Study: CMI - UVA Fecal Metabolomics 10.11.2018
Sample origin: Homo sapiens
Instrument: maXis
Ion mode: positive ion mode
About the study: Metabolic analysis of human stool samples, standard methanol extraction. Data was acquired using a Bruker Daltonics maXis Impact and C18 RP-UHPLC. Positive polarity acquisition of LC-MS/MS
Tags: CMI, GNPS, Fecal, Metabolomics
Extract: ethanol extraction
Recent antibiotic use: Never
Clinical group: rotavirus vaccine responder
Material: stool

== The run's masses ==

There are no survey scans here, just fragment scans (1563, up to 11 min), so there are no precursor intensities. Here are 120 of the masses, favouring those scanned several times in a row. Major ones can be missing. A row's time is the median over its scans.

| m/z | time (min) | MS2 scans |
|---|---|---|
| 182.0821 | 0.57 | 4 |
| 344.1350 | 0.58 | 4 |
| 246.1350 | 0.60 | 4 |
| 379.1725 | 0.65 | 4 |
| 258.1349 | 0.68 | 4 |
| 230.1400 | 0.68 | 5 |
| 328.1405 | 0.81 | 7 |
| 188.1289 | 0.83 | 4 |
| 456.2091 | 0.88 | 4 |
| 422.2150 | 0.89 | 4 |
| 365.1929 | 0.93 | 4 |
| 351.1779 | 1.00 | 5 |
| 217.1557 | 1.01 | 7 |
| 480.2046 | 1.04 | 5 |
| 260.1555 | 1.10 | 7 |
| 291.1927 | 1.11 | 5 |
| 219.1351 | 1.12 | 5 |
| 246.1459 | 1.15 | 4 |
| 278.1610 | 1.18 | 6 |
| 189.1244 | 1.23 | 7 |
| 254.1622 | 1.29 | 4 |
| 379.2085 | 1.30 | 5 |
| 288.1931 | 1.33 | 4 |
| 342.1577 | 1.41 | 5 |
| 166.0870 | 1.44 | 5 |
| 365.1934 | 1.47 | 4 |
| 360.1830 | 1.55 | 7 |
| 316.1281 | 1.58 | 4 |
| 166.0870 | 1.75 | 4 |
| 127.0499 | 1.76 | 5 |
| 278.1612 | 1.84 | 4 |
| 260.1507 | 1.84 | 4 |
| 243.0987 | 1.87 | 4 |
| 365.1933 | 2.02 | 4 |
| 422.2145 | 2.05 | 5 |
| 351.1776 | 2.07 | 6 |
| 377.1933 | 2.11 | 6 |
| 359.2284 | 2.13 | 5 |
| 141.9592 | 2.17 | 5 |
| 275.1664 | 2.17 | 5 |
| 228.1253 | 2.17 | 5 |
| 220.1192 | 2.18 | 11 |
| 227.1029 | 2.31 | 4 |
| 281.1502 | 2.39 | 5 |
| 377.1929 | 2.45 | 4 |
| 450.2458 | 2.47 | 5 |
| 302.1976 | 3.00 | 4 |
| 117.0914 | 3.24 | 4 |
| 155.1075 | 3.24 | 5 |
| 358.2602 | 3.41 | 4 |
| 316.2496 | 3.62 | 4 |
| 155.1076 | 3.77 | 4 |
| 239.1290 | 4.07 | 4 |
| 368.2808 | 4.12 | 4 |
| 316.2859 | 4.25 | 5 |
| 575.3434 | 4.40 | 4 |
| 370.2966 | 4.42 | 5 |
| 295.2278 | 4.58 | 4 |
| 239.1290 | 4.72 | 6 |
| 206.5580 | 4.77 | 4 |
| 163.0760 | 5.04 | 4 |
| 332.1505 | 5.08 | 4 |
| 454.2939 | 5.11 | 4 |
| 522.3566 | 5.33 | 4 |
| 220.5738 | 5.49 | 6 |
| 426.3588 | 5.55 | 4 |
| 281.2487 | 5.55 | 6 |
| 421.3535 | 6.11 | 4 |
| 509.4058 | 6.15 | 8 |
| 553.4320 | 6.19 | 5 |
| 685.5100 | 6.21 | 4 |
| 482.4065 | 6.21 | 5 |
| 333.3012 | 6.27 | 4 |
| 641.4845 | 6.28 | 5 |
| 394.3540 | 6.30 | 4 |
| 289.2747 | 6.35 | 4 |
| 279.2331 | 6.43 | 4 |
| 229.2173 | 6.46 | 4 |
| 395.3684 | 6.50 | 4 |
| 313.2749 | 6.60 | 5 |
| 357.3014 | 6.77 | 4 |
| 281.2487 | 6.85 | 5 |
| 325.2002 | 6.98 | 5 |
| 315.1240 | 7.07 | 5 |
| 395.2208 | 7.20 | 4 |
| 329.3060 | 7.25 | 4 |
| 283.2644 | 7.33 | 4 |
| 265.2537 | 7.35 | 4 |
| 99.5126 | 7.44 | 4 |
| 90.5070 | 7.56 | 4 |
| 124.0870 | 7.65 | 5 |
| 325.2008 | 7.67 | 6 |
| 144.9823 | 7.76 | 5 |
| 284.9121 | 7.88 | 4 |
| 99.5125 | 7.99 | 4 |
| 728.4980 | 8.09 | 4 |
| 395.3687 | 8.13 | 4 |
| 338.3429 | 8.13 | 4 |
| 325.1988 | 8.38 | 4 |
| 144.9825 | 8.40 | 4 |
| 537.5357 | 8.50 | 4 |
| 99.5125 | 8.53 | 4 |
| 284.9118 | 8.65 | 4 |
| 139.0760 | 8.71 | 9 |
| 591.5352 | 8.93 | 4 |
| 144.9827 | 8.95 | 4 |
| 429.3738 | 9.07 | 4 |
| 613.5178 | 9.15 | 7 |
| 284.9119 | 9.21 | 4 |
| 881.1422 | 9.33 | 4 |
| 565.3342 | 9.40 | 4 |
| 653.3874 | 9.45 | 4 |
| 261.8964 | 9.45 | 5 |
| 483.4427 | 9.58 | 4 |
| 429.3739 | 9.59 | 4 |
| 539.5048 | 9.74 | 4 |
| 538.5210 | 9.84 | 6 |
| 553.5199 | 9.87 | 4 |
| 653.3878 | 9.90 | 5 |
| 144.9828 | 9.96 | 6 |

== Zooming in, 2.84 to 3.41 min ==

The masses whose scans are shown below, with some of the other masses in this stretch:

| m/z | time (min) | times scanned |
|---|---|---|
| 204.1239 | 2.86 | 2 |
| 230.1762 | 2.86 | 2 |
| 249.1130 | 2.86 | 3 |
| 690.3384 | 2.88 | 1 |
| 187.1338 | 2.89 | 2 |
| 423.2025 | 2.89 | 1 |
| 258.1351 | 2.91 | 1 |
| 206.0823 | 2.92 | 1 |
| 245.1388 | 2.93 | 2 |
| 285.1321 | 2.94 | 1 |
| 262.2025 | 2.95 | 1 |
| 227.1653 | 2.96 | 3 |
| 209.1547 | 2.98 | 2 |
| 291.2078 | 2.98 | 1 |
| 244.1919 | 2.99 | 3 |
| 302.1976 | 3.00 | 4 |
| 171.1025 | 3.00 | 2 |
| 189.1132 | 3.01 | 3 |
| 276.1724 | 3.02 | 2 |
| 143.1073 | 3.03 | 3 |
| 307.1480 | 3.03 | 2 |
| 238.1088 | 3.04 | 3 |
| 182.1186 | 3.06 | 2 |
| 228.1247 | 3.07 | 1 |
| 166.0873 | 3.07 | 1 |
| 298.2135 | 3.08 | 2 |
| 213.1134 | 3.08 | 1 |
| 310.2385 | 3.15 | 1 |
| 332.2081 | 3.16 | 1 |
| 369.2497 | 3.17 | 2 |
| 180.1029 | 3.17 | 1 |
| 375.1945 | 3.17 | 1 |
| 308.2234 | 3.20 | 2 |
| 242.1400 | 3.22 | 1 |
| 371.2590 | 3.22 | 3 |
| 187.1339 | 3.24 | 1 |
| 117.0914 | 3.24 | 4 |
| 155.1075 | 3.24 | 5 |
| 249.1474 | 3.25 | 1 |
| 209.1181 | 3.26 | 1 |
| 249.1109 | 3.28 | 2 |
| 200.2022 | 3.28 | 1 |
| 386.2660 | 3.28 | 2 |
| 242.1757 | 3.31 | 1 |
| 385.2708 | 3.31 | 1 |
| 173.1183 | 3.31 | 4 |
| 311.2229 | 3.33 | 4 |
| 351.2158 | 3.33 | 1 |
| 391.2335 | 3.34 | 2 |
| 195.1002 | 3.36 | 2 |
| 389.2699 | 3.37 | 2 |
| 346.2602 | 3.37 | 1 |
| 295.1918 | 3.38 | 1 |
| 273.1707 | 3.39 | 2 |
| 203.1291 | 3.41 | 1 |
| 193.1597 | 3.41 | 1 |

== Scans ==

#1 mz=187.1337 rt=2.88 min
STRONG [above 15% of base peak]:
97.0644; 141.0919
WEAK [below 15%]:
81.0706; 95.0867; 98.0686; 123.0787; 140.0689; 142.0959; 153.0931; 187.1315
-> Mass differences fit C2H6O to 141.0919. Ion C10H19O3+, likely [M+H]+ of C10H18O3; structure open. A better scan would help confirm this. Estimated probability 0.83.

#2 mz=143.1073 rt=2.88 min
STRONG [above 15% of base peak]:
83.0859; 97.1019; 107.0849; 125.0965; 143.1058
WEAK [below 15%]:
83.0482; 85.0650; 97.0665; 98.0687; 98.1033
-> Ion C8H15O2+, likely [M+H]+ of C8H14O2; structure open. Estimated probability 0.95. Class: Lactones.
Ranked candidates for C8H14O2 [M+H]+:
CCCC1CCCC(=O)O1: 0.38
gamma-Octanolactone, CCCCC1CCC(=O)O1: 0.12
none of these: 0.50

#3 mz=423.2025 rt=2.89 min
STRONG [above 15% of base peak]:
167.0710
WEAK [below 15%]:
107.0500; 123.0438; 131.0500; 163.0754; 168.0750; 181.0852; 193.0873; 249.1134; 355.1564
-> [M+H]+ of C22H30O8; best candidate, uncertain: 5,5'-Dimethoxysecoisolariciresinol, COc1cc(CC(CO)C(CO)Cc2cc(OC)c(O)c(OC)c2)cc(OC)c1O. Estimated probability 0.54.
Ranked candidates for C22H30O8 [M+H]+:
5,5'-Dimethoxysecoisolariciresinol, COc1cc(CC(CO)C(CO)Cc2cc(OC)c(O)c(OC)c2)cc(OC)c1O: 0.54
COc1cc(CC(O)C(O)CC(O)CCc2cc(OC)c(O)c(OC)c2)ccc1O: 0.04
none of these: 0.42

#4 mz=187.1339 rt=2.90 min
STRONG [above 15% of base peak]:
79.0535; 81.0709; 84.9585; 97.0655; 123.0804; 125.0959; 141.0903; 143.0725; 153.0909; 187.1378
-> Ion C10H19O3+, likely [M+H]+ of C10H18O3; structure open.

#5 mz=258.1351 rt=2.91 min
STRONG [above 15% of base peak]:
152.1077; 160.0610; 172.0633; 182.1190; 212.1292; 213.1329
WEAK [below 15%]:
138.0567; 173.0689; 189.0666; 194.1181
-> Assigned product ions: 212.1292 C11H18NO3+, 160.0610 C6H10NO4+. Ion C12H20NO5+, likely [M+H]+ of C12H19NO5; structure open. Estimated probability 0.84.

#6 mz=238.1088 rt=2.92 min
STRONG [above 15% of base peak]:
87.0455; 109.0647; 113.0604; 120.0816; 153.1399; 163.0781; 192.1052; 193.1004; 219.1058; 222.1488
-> Mass differences fit C5H7NO3 to 109.0647. Ion C12H16NO4+, likely [M+H]+ of C12H15NO4; structure open.

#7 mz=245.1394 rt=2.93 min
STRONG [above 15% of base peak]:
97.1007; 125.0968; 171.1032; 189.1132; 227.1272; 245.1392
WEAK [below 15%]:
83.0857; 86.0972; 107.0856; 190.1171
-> Mass differences fit C6H10O5 to 83.0857. Small ions: 125.0968 C8H13O+, 107.0856 C8H11+, 97.1007 C7H13+, 86.0972 C5H12N+, 83.0857 C6H11+. Formula: undetermined. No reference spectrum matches.

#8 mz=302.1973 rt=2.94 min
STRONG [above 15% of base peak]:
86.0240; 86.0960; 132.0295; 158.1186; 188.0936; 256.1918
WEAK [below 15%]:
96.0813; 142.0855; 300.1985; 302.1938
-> Ion C15H28NO5+, likely [M+H]+ of C15H27NO5; structure open. Estimated probability 0.94. Class: Carboxylic acids and derivatives.

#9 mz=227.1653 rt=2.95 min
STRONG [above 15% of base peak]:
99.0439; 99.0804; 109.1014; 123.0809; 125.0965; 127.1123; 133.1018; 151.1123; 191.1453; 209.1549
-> The ion is C13H23O3+. Estimated probability 1.00.

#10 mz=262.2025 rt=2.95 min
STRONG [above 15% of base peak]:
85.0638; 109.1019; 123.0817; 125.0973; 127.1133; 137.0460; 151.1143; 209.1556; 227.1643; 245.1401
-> Fragment formulas: 227.1643 C13H23O3+, 209.1556 C13H21O2+, 123.0817 C8H11O+. Ion C13H28NO4+, likely [M+NH4]+ of C13H24O4; structure open. Estimated probability 0.91.

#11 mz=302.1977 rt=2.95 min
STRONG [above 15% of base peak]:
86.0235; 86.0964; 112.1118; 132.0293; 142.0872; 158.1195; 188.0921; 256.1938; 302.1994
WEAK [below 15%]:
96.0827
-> Fragments: 188.0921 C8H14NO4+, 142.0872 C7H12NO2+, 132.0293 C4H6NO4+, 112.1118 C7H14N+, 86.0964 C5H12N+, 86.0235 C3H4NO2+. Ion C15H28NO5+, likely [M+H]+ of C15H27NO5; structure open. Estimated probability 0.92. Class: Carboxylic acids and derivatives.

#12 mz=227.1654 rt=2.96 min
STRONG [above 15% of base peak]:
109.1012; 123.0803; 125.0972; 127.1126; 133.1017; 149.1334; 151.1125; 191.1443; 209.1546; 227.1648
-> Elutes with scan 10, and together they fit one molecule, C13H24O4, as [M+NH4]+ there and [M+H-H2O]+ here. The ion is then C13H23O3+.

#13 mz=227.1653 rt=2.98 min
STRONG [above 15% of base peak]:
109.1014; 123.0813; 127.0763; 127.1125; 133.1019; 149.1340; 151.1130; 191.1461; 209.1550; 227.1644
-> Elutes with scan 10, and the two masses fit one molecule, C13H24O4, as [M+NH4]+ there and [M+H-H2O]+ here. So this ion is probably C13H23O3+.

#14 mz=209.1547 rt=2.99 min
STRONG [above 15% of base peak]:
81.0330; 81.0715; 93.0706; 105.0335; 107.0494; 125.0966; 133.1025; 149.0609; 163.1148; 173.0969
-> The ion is C13H21O2+.

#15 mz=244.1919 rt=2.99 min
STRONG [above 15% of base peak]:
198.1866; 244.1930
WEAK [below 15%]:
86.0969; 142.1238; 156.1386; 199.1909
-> Fragments: 198.1866 C12H24NO+, 142.1238 C8H16NO+. Ion C13H26NO3+, likely [M+H]+ of C13H25NO3; structure open. Estimated probability 0.99.

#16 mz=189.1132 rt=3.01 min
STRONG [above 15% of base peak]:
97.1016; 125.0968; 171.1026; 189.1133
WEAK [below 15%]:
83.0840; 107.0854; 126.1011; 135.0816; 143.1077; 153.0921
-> Fragment formulas: 171.1026 C9H15O3+, 125.0968 C8H13O+, 107.0854 C8H11+, 97.1016 C7H13+. [M+H]+ of Azelaic acid (C9H16O4); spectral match. C(CCCCCCC(=O)O)C(=O)O Shorthand FA 9:1;O2.

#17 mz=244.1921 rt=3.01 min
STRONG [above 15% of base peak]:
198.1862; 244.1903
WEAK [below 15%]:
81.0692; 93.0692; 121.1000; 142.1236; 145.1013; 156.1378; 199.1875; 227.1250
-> Fragment formulas: 198.1862 C12H24NO+, 156.1378 C9H18NO+, 142.1236 C8H16NO+, 81.0692 C6H9+. Ion C13H26NO3+, likely [M+H]+ of C13H25NO3; structure open. Estimated probability 0.94.

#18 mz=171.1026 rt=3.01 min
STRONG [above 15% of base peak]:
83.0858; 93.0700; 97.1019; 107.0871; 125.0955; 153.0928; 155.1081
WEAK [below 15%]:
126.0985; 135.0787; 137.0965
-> Appears at about the same time as scan 16, and the two masses fit one molecule, C9H16O4, as [M+H]+ there and [M+H-H2O]+ here. So this ion is probably C9H15O3+.

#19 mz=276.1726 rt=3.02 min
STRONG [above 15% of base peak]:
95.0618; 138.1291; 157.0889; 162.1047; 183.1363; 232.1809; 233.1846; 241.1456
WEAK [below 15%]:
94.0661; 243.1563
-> The ion is C15H22N3O2+. A better scan would help confirm this. Estimated probability 0.93.
Ranked candidates for C15H21N3O2 [M+H]+:
CCCCCc1cccn1C(Cc1cnc[nH]1)C(=O)O (in silico): 0.10
none of these: 0.90

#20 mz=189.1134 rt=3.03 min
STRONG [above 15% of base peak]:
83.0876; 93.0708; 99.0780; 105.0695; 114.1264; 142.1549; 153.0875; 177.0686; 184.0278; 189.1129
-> Best ion formula, uncertain: C9H17O4+. Some main peaks are unassigned, so the spectrum may be mixed.

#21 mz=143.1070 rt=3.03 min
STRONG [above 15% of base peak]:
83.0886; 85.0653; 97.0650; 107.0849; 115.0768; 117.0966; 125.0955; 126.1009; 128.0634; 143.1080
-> Mass differences fit H2O to 125.0955, C2H4 to 115.0768, 2 H2O to 107.0849, C2H6O to 97.0650. The ion is C8H15O2+. Possibly formed in the source.

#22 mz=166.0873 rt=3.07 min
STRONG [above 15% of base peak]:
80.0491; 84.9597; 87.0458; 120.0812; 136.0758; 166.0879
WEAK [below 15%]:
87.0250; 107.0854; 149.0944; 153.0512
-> Mass differences fit CH2O to 136.0758, CH2O2 to 120.0812. Assigned product ions: 136.0758 C8H10NO+, 120.0812 C8H10N+, 80.0491 C5H6N+. Ion C9H12NO2+, likely [M+H]+ of C9H11NO2; structure open.

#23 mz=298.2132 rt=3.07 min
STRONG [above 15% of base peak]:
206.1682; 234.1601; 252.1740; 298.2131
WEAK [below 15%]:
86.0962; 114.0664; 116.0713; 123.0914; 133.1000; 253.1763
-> Small ions: 123.0914 C7H11N2+, 116.0713 C5H10NO2+, 86.0962 C5H12N+. Ranked ion formulas (unconfirmed): C15H28N3O3+, score 0.25. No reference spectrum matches.

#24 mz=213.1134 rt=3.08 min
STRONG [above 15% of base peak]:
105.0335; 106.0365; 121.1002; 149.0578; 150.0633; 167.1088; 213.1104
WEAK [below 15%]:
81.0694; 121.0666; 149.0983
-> Mass differences fit CH2O2 to 167.1088, CH2O2 + H2O to 149.0983. Best ion formula, uncertain: C11H17O4+. Some main peaks are unassigned, so the spectrum may be mixed.

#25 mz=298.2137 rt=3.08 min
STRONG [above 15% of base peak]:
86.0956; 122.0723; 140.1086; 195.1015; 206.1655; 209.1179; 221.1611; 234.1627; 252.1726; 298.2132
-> Mass differences fit C2H6O to 252.1726. Small ions: 140.1086 C8H14NO+. Ranked ion formulas (unconfirmed): C15H28N3O3+, score 0.16. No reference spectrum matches.

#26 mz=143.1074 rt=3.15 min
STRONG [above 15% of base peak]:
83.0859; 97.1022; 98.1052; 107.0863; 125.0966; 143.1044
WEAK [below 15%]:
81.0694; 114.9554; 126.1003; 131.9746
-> Assigned ions: 125.0966 C8H13O+, 97.1022 C7H13+, 83.0859 C6H11+. Ion C8H15O2+, likely [M+H]+ of C8H14O2; structure open. Estimated probability 0.95.
Ranked candidates for C8H14O2 [M+H]+:
CCCC1CCCC(=O)O1: 0.38
gamma-Octanolactone, CCCCC1CCC(=O)O1: 0.12
none of these: 0.50

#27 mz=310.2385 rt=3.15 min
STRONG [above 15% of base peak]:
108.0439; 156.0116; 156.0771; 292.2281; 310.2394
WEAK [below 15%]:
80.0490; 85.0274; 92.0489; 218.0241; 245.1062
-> Mass differences fit H2O to 292.2281. Formula: undetermined. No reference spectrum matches.

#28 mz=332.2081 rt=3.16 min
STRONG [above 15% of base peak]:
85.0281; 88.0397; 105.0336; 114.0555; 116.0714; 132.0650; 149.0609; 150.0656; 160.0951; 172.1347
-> Ranked ion formulas (unconfirmed): C16H30NO6+, score 0.61. Under C16H30NO6+: assigned ions: 172.1347 C9H18NO2+, 149.0609 C9H9O2+. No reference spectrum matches.

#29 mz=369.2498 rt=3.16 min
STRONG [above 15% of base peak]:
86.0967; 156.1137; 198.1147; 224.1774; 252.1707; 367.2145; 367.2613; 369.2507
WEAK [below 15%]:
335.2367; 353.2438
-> Small ions: 86.0967 C5H12N+. Formula: undetermined. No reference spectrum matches.

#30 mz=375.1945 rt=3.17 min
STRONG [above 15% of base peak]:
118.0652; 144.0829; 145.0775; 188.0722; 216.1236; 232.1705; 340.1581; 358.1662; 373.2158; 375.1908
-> Mass differences fit NH3 to 358.1662, H2O + NH3 to 340.1581. Small ions: 118.0652 C8H8N+. Ranked ion formulas (unconfirmed): C20H27N2O5+, score 0.35. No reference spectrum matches.

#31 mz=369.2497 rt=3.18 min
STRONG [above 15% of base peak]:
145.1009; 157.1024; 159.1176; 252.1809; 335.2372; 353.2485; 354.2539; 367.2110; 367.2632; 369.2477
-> Small ions: 159.1176 C12H15+, 157.1024 C12H13+, 145.1009 C11H13+. Formula: undetermined. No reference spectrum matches.

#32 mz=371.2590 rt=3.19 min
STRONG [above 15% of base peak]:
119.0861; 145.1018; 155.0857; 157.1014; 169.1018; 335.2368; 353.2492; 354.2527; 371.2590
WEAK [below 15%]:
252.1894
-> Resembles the [M+H-H2O]+ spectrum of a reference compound (CC(C=CC(=O)O)C1CCC2C3C(O)CC4CC(O)CCC4(C)C3CCC12C, m/z 373.2737); the precursor differs by -H2. (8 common, 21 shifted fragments) That gives C24H35O3+. The scaffold is a hypothesis.

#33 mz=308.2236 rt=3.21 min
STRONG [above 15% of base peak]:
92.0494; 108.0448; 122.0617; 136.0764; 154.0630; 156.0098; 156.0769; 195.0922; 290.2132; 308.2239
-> Mass differences fit H2O to 290.2132. Fragments: 290.2132 C18H28NO2+, 136.0764 C8H10NO+, 108.0448 C6H6NO+, 92.0494 C6H6N+. Ion C18H30NO3+, likely [M+H]+ of C18H29NO3; structure open. Estimated probability 0.84.
Ranked candidates for C18H29NO3 [M+H]+:
CCCCCCCCCNC(Cc1ccc(O)cc1)C(=O)O: 0.08
12-(4-hydroxyanilino)dodecanoic acid, O=C(O)CCCCCCCCCCCNc1ccc(O)cc1: 0.08
CCCCCCCC(C)NC(Cc1ccc(O)cc1)C(=O)O: 0.04
none of these: 0.80

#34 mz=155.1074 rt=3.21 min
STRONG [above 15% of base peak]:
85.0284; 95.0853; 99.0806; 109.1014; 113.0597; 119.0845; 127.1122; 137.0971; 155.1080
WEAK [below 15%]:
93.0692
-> The ion is C9H15O2+. Estimated probability 1.00.

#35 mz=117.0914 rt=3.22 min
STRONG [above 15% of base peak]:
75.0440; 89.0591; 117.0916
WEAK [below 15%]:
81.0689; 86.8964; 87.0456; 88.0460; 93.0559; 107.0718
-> Mass differences fit C2H4 to 89.0591, C3H6 to 75.0440. Ion C6H13O2+, likely [M+H]+ of C6H12O2; structure open. A better scan would help confirm this. Estimated probability 0.92.
Ranked candidates for C6H12O2 [M+H]+:
hexanoate, CCCCCC(=O)O: 0.21
2-Methylvaleric Acid, CCCC(C)C(=O)O: 0.10
ethyl butanoate, CCCC(=O)OCC: 0.10
Methyl pentanoate, CCCCC(=O)OC: 0.08
2-ethylbutyric acid, CCC(CC)C(=O)O: 0.06
none of these: 0.45

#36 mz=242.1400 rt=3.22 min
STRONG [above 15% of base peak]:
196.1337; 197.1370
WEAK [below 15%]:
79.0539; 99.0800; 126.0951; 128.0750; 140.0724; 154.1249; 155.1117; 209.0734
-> Mass differences fit CH2O2 to 196.1337. Fragment formulas: 196.1337 C11H18NO2+, 99.0800 C6H11O+, 79.0539 C6H7+. Ion C12H20NO4+, likely [M+H]+ of C12H19NO4; structure open. Estimated probability 0.82.
Ranked candidates for C12H19NO4 [M+H]+:
CCC(C)(C)C(=O)C(=O)N1CCCC1C(=O)O: 0.19
none of these: 0.81

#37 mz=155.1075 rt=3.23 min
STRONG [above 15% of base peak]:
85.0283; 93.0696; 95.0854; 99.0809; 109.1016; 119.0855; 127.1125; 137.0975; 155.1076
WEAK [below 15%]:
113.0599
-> The ion is C9H15O2+. Estimated probability 1.00.

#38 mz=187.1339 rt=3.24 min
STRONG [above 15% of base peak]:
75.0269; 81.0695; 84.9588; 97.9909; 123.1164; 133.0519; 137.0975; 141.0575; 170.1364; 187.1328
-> Ion C10H19O3+, likely [M+H]+ of C10H18O3; structure open. Some main peaks are unassigned, so the spectrum may be mixed.

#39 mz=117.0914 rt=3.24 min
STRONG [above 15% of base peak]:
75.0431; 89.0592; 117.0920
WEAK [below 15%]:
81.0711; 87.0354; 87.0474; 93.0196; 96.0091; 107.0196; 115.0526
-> Mass differences fit C2H4 to 89.0592, 2 H2O to 81.0711, C3H6 to 75.0431. Ion C6H13O2+, likely [M+H]+ of C6H12O2; structure open.

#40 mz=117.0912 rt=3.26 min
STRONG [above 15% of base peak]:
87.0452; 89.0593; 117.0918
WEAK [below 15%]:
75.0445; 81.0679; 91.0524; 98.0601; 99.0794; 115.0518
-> Fragment formulas: 89.0593 C4H9O2+, 87.0452 C4H7O2+. Ion C6H13O2+, likely [M+H]+ of C6H12O2; structure open. Estimated probability 0.92.
Ranked candidates for C6H12O2 [M+H]+:
2,2-dimethylbutyric acid, CCC(C)(C)C(=O)O: 0.22
2-Methylvaleric Acid, CCCC(C)C(=O)O: 0.08
Butyl acetate, CCCCOC(C)=O: 0.06
Ethyl isobutyrate, CCOC(=O)C(C)C: 0.06
2-ethylbutyric acid, CCC(CC)C(=O)O: 0.06
none of these: 0.52

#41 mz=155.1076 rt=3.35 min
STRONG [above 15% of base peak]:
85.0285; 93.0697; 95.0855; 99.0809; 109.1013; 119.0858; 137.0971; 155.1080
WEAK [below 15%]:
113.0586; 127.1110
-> Fragment formulas: 137.0971 C9H13O+, 109.1013 C8H13+, 95.0855 C7H11+, 85.0285 C4H5O2+. The ion is C9H15O2+. Estimated probability 1.00.

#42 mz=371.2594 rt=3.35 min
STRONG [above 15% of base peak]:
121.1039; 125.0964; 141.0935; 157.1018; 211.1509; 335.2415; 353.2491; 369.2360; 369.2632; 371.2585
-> Mass differences fit H2O to 353.2491. The ion is C24H35O3+.

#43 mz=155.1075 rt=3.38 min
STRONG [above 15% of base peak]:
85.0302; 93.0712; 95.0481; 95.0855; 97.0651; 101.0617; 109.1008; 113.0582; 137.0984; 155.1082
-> Mass differences fit CH2O2 to 109.1008, C2H4O2 to 95.0855. Peaks explained: 109.1008 C8H13+, 97.0651 C6H9O+, 95.0855 C7H11+, 93.0712 C7H9+. The ion is C9H15O2+.

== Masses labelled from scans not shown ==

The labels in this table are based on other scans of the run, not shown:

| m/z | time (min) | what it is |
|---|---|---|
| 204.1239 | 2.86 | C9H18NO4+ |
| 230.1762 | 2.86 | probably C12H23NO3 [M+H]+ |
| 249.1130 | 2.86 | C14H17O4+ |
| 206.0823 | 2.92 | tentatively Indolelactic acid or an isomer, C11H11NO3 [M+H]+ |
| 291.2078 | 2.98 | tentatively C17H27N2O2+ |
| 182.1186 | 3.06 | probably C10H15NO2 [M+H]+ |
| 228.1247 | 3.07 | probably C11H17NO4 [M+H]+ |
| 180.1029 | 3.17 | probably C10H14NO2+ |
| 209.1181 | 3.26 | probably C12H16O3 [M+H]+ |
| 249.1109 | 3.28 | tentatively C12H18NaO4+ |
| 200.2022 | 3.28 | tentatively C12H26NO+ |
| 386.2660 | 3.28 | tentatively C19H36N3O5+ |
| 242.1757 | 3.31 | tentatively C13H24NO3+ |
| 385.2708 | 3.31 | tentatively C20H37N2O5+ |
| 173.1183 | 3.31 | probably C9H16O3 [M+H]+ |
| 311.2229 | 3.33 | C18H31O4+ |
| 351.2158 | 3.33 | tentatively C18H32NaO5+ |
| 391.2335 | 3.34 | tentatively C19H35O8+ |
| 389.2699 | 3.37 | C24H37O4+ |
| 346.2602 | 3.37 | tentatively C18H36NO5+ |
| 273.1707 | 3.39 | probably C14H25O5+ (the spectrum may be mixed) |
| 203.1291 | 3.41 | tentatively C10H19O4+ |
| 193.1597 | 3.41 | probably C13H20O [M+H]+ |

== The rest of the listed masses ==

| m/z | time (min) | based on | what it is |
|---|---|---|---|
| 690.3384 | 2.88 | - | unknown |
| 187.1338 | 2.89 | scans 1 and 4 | probably C10H18O3 [M+H]+ |
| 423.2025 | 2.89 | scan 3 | tentatively 5,5'-Dimethoxysecoisolariciresinol, C22H30O8 [M+H]+ |
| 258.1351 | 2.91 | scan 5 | probably C12H19NO5 [M+H]+ |
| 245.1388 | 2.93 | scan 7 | unknown |
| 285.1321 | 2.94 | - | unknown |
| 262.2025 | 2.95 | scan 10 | probably C13H24O4 [M+NH4]+ |
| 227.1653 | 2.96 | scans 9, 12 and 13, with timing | probably [M+H-H2O]+ of the molecule that gives 262.2025 (C13H24O4) |
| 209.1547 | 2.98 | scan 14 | probably C13H21O2+ |
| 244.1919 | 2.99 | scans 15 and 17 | probably C13H25NO3 [M+H]+ |
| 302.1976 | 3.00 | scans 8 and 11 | probably C15H27NO5 [M+H]+ |
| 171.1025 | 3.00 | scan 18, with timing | probably [M+H-H2O]+ of the molecule that gives 189.1132 (putatively Azelaic acid) |
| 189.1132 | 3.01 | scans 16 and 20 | putatively Azelaic acid, C9H16O4 [M+H]+ |
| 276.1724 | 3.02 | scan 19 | probably C15H22N3O2+ |
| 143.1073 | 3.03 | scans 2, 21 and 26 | probably C8H14O2 [M+H]+ |
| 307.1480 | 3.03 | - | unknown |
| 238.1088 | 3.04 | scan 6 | probably C12H15NO4 [M+H]+ |
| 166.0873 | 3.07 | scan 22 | probably C9H11NO2 [M+H]+ |
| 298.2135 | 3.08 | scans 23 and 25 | unknown |
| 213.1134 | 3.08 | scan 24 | tentatively C11H17O4+ (the spectrum may be mixed) |
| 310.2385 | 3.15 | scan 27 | unknown |
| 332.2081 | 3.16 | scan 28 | unknown |
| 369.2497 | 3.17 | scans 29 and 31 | unknown |
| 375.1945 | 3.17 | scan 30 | unknown |
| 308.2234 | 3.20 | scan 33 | probably C18H29NO3 [M+H]+ |
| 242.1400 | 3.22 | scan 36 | probably C12H19NO4 [M+H]+ |
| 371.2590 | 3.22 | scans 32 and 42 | C24H35O3+ |
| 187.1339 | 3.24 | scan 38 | probably C10H18O3 [M+H]+ (the spectrum may be mixed) |
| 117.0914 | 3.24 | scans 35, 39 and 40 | probably C6H12O2 [M+H]+ |
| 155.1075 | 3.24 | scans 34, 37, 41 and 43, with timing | probably [M+H-H2O]+ of the molecule that gives 173.1183 (C9H16O3) |
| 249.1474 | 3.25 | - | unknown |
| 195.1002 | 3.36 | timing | probably [M+Na]+ of the molecule that gives 173.1183 (C9H16O3) |
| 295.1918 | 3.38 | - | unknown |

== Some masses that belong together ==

- At 2.95 min, 2 masses probably come from one molecule, C13H24O4: 262.2025 [M+NH4]+ and 227.1653 [M+H-H2O]+.
- At 3.01 min, 2 masses probably come from one molecule, putatively Azelaic acid (C9H16O4): 189.1132 [M+H]+ and 171.1025 [M+H-H2O]+.
- At 3.31 min, 3 masses probably come from one molecule, C9H16O3: 173.1183 [M+H]+, 195.1002 [M+Na]+ and 155.1075 [M+H-H2O]+.